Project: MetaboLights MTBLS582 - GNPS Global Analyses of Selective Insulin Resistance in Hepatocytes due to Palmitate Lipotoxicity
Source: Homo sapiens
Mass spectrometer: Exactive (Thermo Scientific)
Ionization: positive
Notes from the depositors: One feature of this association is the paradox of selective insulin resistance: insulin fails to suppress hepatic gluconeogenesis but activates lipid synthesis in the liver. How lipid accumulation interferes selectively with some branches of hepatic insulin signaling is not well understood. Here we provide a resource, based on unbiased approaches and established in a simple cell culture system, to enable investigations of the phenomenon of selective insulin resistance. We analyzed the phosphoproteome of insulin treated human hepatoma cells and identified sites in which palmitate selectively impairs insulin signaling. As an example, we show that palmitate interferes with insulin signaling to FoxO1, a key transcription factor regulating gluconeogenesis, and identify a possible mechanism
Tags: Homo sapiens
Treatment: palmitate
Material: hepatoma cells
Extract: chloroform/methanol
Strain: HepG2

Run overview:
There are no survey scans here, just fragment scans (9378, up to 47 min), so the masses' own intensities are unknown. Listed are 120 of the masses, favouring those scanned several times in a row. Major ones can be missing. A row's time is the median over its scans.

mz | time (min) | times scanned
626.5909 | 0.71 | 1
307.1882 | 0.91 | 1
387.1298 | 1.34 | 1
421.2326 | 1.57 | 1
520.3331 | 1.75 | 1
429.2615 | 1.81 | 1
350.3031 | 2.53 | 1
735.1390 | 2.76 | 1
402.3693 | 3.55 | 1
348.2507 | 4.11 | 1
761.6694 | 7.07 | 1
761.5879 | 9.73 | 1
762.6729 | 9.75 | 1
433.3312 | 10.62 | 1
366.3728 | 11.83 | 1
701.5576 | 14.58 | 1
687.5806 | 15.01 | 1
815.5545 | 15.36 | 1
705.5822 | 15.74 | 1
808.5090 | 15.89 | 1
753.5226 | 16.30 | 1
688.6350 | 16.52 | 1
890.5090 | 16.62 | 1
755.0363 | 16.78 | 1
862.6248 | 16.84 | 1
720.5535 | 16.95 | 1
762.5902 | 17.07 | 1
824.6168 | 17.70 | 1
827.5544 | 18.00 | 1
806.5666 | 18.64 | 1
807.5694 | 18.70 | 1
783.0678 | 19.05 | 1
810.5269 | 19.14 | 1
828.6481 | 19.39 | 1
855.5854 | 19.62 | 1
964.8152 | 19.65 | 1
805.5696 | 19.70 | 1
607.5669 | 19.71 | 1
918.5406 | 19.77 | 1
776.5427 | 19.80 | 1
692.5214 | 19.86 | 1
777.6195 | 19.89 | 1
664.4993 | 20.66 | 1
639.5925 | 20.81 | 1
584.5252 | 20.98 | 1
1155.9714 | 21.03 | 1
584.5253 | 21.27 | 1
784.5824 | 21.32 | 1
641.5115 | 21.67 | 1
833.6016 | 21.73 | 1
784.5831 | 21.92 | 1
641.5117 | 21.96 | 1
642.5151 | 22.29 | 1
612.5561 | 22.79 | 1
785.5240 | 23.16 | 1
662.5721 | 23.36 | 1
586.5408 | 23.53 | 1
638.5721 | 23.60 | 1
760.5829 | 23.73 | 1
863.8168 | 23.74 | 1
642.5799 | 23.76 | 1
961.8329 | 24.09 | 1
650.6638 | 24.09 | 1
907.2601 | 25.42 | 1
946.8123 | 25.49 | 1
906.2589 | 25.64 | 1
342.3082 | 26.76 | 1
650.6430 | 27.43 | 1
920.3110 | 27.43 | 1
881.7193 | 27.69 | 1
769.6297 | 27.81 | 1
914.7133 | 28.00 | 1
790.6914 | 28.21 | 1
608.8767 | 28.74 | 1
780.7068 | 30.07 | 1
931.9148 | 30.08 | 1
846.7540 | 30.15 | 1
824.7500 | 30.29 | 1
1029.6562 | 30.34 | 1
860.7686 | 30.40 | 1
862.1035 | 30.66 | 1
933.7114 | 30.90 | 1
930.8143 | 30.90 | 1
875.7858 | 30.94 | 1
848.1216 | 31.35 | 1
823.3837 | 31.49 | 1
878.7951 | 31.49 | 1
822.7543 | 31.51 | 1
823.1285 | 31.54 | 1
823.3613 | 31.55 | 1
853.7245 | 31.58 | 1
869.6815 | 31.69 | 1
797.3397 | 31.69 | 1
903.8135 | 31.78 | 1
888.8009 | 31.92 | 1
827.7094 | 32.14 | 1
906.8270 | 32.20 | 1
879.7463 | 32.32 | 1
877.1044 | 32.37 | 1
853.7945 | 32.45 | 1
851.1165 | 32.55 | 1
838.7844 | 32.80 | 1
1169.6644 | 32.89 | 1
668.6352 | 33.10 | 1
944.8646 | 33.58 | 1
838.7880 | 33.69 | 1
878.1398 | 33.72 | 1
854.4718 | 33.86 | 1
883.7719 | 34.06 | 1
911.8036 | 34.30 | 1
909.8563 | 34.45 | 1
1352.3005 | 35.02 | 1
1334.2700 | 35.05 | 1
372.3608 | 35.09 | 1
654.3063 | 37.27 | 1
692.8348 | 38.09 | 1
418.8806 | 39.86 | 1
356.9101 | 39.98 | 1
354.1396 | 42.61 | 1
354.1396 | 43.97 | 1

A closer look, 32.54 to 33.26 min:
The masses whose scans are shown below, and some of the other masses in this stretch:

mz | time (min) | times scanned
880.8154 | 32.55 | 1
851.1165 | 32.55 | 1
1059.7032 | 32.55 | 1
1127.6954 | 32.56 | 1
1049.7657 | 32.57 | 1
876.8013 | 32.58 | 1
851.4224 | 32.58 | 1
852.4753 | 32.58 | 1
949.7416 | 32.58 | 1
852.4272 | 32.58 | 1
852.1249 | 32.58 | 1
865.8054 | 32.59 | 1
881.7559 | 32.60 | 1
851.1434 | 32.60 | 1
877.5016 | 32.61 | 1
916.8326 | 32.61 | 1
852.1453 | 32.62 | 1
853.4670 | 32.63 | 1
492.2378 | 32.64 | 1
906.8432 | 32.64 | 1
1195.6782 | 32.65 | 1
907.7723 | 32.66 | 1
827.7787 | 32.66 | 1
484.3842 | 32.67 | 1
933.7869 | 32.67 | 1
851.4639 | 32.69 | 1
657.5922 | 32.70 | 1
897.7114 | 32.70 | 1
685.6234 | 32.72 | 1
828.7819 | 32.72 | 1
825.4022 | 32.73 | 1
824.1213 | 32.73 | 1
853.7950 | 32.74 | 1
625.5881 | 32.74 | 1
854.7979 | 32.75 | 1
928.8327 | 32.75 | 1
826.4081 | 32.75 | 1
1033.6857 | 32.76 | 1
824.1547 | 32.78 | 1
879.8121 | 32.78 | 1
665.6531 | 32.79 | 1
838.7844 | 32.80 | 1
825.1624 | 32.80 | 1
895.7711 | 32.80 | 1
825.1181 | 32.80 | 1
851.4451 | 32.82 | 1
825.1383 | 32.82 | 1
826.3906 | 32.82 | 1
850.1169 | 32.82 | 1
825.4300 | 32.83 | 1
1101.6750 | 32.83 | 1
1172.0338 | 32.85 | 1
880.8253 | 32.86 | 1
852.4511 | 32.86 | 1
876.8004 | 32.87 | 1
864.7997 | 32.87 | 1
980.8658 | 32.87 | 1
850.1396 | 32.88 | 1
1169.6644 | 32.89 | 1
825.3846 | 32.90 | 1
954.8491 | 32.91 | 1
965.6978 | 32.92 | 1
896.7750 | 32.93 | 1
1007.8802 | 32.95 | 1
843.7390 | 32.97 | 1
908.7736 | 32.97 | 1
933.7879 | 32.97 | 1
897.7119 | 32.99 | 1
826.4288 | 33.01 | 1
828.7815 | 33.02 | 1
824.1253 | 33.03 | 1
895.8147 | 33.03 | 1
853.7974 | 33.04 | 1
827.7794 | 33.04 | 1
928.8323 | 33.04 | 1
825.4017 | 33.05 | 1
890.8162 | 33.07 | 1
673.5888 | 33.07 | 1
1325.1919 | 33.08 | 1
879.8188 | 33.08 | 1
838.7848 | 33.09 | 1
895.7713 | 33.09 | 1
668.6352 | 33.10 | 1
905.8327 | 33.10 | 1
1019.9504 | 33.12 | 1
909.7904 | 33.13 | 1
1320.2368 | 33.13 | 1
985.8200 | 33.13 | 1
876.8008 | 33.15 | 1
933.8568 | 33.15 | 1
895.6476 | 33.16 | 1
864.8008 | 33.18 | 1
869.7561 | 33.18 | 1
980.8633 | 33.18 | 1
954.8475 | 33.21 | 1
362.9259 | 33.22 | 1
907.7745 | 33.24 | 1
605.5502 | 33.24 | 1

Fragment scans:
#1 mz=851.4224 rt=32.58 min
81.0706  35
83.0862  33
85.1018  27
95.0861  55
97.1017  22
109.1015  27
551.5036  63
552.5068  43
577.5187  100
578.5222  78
Low-mass fragments fit 109.1015 C8H13+, 97.1017 C7H13+, 95.0861 C7H11+, 85.1018 C6H13+, 83.0862 C6H11+, 81.0706 C6H9+.

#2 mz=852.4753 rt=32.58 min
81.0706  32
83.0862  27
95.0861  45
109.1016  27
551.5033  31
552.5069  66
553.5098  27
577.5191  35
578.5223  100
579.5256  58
Low-mass fragments fit 109.1016 C8H13+, 95.0861 C7H11+, 83.0862 C6H11+, 81.0706 C6H9+.

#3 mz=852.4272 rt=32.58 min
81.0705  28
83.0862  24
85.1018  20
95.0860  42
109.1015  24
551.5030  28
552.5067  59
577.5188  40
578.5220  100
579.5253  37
Low-mass fragments fit 109.1015 C8H13+, 95.0860 C7H11+, 85.1018 C6H13+, 83.0862 C6H11+, 81.0705 C6H9+.

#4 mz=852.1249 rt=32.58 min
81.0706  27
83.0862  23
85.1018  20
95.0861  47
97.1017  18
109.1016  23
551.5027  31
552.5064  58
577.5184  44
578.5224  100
Low-mass fragments fit 109.1016 C8H13+, 97.1017 C7H13+, 95.0861 C7H11+, 85.1018 C6H13+, 83.0862 C6H11+, 81.0706 C6H9+.

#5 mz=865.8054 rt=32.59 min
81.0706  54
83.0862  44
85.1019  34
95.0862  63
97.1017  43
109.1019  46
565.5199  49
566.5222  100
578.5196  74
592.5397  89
Tentative composition C54H106NO6+. What was isolated is the M+1 isotope of that ion.

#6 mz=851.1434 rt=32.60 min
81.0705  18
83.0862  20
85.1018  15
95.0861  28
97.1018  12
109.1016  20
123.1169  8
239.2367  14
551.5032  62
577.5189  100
Low-mass fragments fit 123.1169 C9H15+, 109.1016 C8H13+, 97.1018 C7H13+, 95.0861 C7H11+, 85.1018 C6H13+, 83.0862 C6H11+, 81.0705 C6H9+.

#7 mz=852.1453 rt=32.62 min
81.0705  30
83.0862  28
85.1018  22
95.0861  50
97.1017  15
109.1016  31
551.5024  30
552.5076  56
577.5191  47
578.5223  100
Low-mass fragments fit 109.1016 C8H13+, 97.1017 C7H13+, 95.0861 C7H11+, 85.1018 C6H13+, 83.0862 C6H11+, 81.0705 C6H9+.

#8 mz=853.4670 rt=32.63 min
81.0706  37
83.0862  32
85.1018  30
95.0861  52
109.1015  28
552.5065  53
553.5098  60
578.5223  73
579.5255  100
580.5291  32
Low-mass fragments fit 109.1015 C8H13+, 95.0861 C7H11+, 85.1018 C6H13+, 83.0862 C6H11+, 81.0706 C6H9+.

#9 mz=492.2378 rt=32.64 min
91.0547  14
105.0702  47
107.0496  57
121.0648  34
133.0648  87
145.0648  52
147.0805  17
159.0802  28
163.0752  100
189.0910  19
Ion C29H34NO6+, likely [M+NH4]+ of C29H30O6; structure open.
Fragment ions:
91.0547: C7H7+
105.0702: C8H9+
107.0496: C7H7O+
121.0648: C8H9O+
133.0648: C9H9O+
145.0648: C10H9O+
147.0805: C10H11O+
159.0802: C11H11O+
163.0752: C10H11O2+
189.0910: C12H13O2+
Chance of each structure for C29H30O6 [M+NH4]+:
c1ccc(OCC2CO2)c(Cc2cccc(Cc3ccccc3OCC3CO3)c2OCC2CO2)c1 (9%)
CC(c1ccc(OCC2CO2)cc1)(c1ccc(OCC2CO2)cc1)c1ccc(OCC2CO2)cc1 (6%)
c1cc(OCC2CO2)ccc1Cc1ccc(Cc2ccc(OCC3CO3)cc2)c(OCC2CO2)c1 (4%)
other (81%)

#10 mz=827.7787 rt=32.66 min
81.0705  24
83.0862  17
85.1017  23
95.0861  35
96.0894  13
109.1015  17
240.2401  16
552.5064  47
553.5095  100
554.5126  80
Low-mass fragments fit 109.1015 C8H13+, 95.0861 C7H11+, 85.1017 C6H13+, 83.0862 C6H11+, 81.0705 C6H9+.

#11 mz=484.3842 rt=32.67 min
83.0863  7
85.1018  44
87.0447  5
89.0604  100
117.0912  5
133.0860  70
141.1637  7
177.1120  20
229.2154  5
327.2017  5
Tentatively CCCCCCCCCCOCCOCCOCCOCCOCCOCCOCCO or a related isomer (C24H50O8, [M+NH4]+).
Fragment ions:
83.0863: C6H11+
85.1018: C6H13+
87.0447: C4H7O2+
89.0604: C4H9O2+
117.0912: C6H13O2+
133.0860: C6H13O3+
141.1637: C10H21+
177.1120: C8H17O4+
327.2017: C14H31O8+

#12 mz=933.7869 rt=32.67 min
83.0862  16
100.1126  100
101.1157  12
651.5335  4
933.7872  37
The ion is C59H106NaO6+. Another ion of the same compound would help confirm this. Some main peaks are unassigned, so the spectrum may be mixed.

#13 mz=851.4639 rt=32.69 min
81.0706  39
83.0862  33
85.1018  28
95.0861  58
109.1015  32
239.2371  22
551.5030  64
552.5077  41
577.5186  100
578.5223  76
Low-mass fragments fit 109.1015 C8H13+, 95.0861 C7H11+, 85.1018 C6H13+, 83.0862 C6H11+, 81.0706 C6H9+.

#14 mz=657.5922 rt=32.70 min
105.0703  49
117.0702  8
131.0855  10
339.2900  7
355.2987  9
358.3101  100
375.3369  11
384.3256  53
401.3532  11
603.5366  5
Tentative composition C42H77N2O3+.

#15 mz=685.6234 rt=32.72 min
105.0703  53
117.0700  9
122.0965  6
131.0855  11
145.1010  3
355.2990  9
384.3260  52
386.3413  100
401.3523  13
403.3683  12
Tentative composition C44H81N2O3+.

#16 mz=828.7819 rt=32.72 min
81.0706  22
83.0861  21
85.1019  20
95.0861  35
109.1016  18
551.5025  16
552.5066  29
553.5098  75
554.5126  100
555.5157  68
Low-mass fragments fit 109.1016 C8H13+, 95.0861 C7H11+, 85.1019 C6H13+, 83.0861 C6H11+, 81.0706 C6H9+.

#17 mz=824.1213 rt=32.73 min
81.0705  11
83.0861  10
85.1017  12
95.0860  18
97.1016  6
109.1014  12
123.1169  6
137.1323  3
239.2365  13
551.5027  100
Low-mass fragments fit 123.1169 C9H15+, 109.1014 C8H13+, 97.1016 C7H13+, 95.0860 C7H11+, 85.1017 C6H13+, 83.0861 C6H11+, 81.0705 C6H9+.

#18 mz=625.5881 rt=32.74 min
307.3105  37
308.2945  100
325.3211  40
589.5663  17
The ion is C38H77N2O4+.

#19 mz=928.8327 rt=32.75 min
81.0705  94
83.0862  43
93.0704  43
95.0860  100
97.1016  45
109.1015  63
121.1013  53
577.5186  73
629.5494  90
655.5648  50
Lipid: TG 56:4 (C59H106O6, [M+NH4]+). Only the total of carbons and double bonds is known.
Fragment ions:
81.0705: C6H9+
83.0862: C6H11+
93.0704: C7H9+
95.0860: C7H11+
97.1016: C7H13+
109.1015: C8H13+
121.1013: C9H13+

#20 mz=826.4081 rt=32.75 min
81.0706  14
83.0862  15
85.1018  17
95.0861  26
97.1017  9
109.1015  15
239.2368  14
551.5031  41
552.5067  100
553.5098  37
Low-mass fragments fit 109.1015 C8H13+, 97.1017 C7H13+, 95.0861 C7H11+, 85.1018 C6H13+, 83.0862 C6H11+, 81.0706 C6H9+.

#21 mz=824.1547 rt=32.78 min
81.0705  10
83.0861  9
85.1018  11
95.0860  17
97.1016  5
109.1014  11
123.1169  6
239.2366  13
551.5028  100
Low-mass fragments fit 123.1169 C9H15+, 109.1014 C8H13+, 97.1016 C7H13+, 95.0860 C7H11+, 85.1018 C6H13+, 83.0861 C6H11+, 81.0705 C6H9+.

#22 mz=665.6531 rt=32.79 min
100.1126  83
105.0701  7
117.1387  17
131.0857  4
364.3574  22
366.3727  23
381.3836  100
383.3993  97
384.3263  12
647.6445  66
Ion C42H85N2O3+, likely [M+H]+ of C42H84N2O3; structure open.

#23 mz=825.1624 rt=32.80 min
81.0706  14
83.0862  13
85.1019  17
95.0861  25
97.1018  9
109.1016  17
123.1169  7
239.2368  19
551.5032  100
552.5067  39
Low-mass fragments fit 123.1169 C9H15+, 109.1016 C8H13+, 97.1018 C7H13+, 95.0861 C7H11+, 85.1019 C6H13+, 83.0862 C6H11+, 81.0706 C6H9+.

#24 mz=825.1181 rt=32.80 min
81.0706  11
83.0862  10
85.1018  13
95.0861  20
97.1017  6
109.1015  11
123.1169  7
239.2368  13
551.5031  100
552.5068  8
Low-mass fragments fit 123.1169 C9H15+, 109.1015 C8H13+, 97.1017 C7H13+, 95.0861 C7H11+, 85.1018 C6H13+, 83.0862 C6H11+, 81.0706 C6H9+.

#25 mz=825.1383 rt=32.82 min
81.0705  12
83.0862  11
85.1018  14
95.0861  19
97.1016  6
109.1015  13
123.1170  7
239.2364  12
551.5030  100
Low-mass fragments fit 123.1170 C9H15+, 109.1015 C8H13+, 97.1016 C7H13+, 95.0861 C7H11+, 85.1018 C6H13+, 83.0862 C6H11+, 81.0705 C6H9+.

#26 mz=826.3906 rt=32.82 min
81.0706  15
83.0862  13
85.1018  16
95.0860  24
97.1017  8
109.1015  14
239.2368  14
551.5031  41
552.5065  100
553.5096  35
Low-mass fragments fit 109.1015 C8H13+, 97.1017 C7H13+, 95.0860 C7H11+, 85.1018 C6H13+, 83.0862 C6H11+, 81.0706 C6H9+.

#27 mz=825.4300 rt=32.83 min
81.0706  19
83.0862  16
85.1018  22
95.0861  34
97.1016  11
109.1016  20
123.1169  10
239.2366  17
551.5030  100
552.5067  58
Low-mass fragments fit 123.1169 C9H15+, 109.1016 C8H13+, 97.1016 C7H13+, 95.0861 C7H11+, 85.1018 C6H13+, 83.0862 C6H11+, 81.0706 C6H9+.

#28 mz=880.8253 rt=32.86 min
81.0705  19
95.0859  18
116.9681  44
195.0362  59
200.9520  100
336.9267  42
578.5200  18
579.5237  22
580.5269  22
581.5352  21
Low-mass fragments fit 95.0859 C7H11+, 81.0705 C6H9+.

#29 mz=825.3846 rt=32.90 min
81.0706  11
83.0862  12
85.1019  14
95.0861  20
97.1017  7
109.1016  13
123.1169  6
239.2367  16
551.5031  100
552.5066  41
Low-mass fragments fit 123.1169 C9H15+, 109.1016 C8H13+, 97.1017 C7H13+, 95.0861 C7H11+, 85.1019 C6H13+, 83.0862 C6H11+, 81.0706 C6H9+.

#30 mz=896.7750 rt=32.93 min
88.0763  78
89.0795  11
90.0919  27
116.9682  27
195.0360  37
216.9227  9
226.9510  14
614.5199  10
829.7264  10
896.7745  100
Tentative composition C56H104NaO6+. What was isolated is the M+1 isotope of that ion.

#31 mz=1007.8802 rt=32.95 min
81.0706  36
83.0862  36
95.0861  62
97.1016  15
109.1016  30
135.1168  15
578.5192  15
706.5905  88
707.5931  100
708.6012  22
Low-mass fragments fit 109.1016 C8H13+, 97.1016 C7H13+, 95.0861 C7H11+, 83.0862 C6H11+, 81.0706 C6H9+.

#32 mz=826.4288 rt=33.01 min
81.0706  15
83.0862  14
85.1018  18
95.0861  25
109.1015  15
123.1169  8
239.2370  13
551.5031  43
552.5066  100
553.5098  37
Low-mass fragments fit 123.1169 C9H15+, 109.1015 C8H13+, 95.0861 C7H11+, 85.1018 C6H13+, 83.0862 C6H11+, 81.0706 C6H9+.

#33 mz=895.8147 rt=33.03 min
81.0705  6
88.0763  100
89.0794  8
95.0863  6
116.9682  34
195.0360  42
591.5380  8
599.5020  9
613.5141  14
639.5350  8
Low-mass fragments fit 95.0863 C7H11+, 88.0763 C4H10NO+, 81.0705 C6H9+.

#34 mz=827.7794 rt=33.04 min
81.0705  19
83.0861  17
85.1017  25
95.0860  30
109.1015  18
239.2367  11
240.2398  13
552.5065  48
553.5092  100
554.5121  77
Low-mass fragments fit 109.1015 C8H13+, 95.0860 C7H11+, 85.1017 C6H13+, 83.0861 C6H11+, 81.0705 C6H9+.

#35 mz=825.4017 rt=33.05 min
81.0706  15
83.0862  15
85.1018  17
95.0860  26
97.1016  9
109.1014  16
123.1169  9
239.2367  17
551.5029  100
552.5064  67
Low-mass fragments fit 123.1169 C9H15+, 109.1014 C8H13+, 97.1016 C7H13+, 95.0860 C7H11+, 85.1018 C6H13+, 83.0862 C6H11+, 81.0706 C6H9+.

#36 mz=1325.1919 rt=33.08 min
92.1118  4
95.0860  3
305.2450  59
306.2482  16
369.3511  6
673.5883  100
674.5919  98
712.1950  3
Tentative composition C90H156NaO4+. What was isolated is the M+1 isotope of that ion.

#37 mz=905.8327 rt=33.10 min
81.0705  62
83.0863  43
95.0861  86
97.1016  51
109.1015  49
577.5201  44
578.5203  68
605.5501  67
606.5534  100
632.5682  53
Tentative composition C57H110NO6+. What was isolated is the M+1 isotope of that ion.

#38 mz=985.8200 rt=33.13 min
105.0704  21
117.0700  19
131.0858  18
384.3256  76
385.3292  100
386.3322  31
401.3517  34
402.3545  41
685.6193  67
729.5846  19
The ion is C63H110NaO6+. Another ion of the same compound would help confirm this.

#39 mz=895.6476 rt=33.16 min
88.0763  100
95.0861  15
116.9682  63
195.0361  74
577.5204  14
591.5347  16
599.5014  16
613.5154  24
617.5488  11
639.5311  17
Low-mass fragments fit 95.0861 C7H11+, 88.0763 C4H10NO+.

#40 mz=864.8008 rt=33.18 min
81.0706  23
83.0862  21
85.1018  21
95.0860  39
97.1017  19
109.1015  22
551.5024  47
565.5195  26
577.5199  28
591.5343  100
Level 3: TG 51:1 | C54H102O6 | [M+NH4]+.
Fragment ions:
81.0706: C6H9+
83.0862: C6H11+
85.1018: C6H13+
95.0860: C7H11+
97.1017: C7H13+
109.1015: C8H13+
565.5195: C36H69O4+
577.5199: C37H69O4+

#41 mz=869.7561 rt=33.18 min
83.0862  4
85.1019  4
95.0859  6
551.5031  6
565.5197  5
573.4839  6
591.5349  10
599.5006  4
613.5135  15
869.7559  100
Elutes with scan 40, and the two masses fit one molecule, C54H102O6, as [M+NH4]+ there and [M+Na]+ here. The ion is then C54H102NaO6+.
Fragment ions:
83.0862: C6H11+
85.1019: C6H13+
95.0859: C7H11+
551.5031: C33H68NaO4+
591.5349: C36H72NaO4+
869.7559: C54H102NaO6+ (precursor)

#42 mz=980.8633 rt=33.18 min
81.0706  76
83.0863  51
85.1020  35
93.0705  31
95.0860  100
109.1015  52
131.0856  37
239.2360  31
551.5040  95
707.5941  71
triacylglycerol; TG 60:6; C63H110O6; [M+NH4]+.
Fragment ions:
81.0706: C6H9+
83.0863: C6H11+
85.1020: C6H13+
93.0705: C7H9+
95.0860: C7H11+
109.1015: C8H13+
131.0856: C10H11+
551.5040: C35H67O4+

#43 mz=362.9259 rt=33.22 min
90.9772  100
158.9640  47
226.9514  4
Likely salt cluster ion.

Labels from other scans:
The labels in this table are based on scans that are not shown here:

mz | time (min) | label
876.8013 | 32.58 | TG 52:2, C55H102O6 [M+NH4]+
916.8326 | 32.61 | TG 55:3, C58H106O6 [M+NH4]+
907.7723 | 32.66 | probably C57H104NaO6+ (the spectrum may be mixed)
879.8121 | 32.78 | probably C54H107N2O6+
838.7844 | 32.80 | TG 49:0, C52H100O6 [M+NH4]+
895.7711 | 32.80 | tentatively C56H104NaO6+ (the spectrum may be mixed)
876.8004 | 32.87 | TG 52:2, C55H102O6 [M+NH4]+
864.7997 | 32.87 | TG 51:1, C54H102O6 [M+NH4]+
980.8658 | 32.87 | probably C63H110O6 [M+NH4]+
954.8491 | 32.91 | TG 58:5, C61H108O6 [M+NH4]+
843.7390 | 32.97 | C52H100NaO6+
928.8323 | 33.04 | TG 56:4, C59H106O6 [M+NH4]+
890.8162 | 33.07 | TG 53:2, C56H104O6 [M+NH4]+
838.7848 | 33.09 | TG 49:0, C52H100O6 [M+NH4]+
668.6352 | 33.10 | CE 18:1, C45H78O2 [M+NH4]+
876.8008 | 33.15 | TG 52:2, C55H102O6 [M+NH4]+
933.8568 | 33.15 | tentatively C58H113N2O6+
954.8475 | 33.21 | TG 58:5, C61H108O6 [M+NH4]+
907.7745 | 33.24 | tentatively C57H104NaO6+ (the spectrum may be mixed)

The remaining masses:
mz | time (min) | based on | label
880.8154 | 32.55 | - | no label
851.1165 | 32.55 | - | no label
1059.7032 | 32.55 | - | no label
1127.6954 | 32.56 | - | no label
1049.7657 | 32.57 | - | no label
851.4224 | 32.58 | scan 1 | no label
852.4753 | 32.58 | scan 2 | no label
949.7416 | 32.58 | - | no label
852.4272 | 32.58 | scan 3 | no label
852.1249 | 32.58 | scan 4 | no label
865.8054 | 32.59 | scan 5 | perhaps an isotope peak of C54H106NO6+
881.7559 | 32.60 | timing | probably [M+Na]+ of the molecule that gives 876.8013 (TG 52:2)
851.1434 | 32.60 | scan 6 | no label
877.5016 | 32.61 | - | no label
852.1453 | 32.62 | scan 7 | no label
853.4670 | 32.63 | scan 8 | no label
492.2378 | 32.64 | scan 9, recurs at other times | probably C29H30O6 [M+NH4]+ (perhaps background, or a peak's tail)
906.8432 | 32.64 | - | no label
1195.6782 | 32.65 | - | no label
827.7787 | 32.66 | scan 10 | no label
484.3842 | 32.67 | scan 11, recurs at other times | tentatively CCCCCCCCCCOCCOCCOCCOCCOCCOCCOCCO or an isomer, C24H50O8 [M+NH4]+, usually a lab contaminant (perhaps background, or a peak's tail)
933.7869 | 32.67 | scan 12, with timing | probably [M+Na]+ of the molecule that gives 928.8327 (TG 56:4)
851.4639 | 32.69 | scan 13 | no label
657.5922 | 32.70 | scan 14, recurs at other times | tentatively C42H77N2O3+ (perhaps background, or a peak's tail)
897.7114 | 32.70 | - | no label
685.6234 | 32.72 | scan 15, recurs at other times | tentatively C44H81N2O3+ (perhaps background, or a peak's tail)
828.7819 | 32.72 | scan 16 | no label
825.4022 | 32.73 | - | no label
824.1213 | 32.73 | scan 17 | no label
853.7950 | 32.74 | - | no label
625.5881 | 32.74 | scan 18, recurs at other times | probably C38H77N2O4+ (perhaps background, or a peak's tail)
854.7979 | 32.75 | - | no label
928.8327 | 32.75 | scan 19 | TG 56:4, C59H106O6 [M+NH4]+
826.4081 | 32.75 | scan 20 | no label
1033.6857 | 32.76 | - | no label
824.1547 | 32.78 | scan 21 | no label
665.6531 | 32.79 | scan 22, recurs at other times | probably C42H84N2O3 [M+H]+ (perhaps background, or a peak's tail)
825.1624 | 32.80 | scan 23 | no label
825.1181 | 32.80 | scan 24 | no label
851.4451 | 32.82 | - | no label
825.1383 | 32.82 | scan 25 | no label
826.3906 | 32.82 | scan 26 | no label
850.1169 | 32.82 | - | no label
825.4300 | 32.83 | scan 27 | no label
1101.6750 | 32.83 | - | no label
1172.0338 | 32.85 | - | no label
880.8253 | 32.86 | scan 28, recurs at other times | no label (perhaps background, or a peak's tail)
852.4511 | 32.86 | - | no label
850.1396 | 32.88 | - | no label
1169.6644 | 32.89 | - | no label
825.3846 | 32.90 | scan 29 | no label
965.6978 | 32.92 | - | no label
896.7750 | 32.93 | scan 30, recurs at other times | perhaps an isotope peak of C56H104NaO6+ (perhaps background, or a peak's tail)
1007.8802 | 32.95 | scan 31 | no label
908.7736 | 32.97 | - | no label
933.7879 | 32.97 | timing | probably [M+Na]+ of the molecule that gives 928.8323 (TG 56:4)
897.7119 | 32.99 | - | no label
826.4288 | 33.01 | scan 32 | no label
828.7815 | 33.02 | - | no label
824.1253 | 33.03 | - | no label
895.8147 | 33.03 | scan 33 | no label
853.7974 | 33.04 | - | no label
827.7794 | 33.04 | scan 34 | no label
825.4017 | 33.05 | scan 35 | no label
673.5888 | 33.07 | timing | probably [M+Na]+ of the molecule that gives 668.6352 (CE 18:1)
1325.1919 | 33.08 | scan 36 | perhaps an isotope peak of C90H156NaO4+
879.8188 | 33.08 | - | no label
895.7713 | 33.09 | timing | probably [M+Na]+ of the molecule that gives 890.8162 (TG 53:2)
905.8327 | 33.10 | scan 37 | perhaps an isotope peak of C57H110NO6+
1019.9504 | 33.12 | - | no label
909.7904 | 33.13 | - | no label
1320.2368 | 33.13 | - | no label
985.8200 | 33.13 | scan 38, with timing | probably [M+Na]+ of the molecule that gives 980.8633 (TG 60:6)
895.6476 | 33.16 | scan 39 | no label
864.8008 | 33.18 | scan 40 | TG 51:1, C54H102O6 [M+NH4]+
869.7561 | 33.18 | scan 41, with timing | probably [M+Na]+ of the molecule that gives 864.8008 (TG 51:1)
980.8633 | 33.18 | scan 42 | TG 60:6, C63H110O6 [M+NH4]+
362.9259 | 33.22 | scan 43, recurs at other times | probably a salt cluster ion (perhaps background, or a peak's tail)
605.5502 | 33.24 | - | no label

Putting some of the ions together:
- At 32.58 min, 2 masses probably come from one molecule, TG 52:2 (C55H102O6): 876.8013 [M+NH4]+ and 881.7559 [M+Na]+.
- At 32.75 min, 2 masses probably come from one molecule, TG 56:4 (C59H106O6): 928.8327 [M+NH4]+ and 933.7869 [M+Na]+.
- At 33.04 min, 2 masses probably come from one molecule, TG 56:4 (C59H106O6): 928.8323 [M+NH4]+ and 933.7879 [M+Na]+.
- At 33.07 min, 2 masses probably come from one molecule, TG 53:2 (C56H104O6): 890.8162 [M+NH4]+ and 895.7713 [M+Na]+.
- At 33.10 min, 2 masses probably come from one molecule, CE 18:1 (C45H78O2): 668.6352 [M+NH4]+ and 673.5888 [M+Na]+.
- At 33.18 min, 2 masses probably come from one molecule, TG 51:1 (C54H102O6): 864.8008 [M+NH4]+ and 869.7561 [M+Na]+.
- At 33.18 min, 2 masses probably come from one molecule, TG 60:6 (C63H110O6): 980.8633 [M+NH4]+ and 985.8200 [M+Na]+.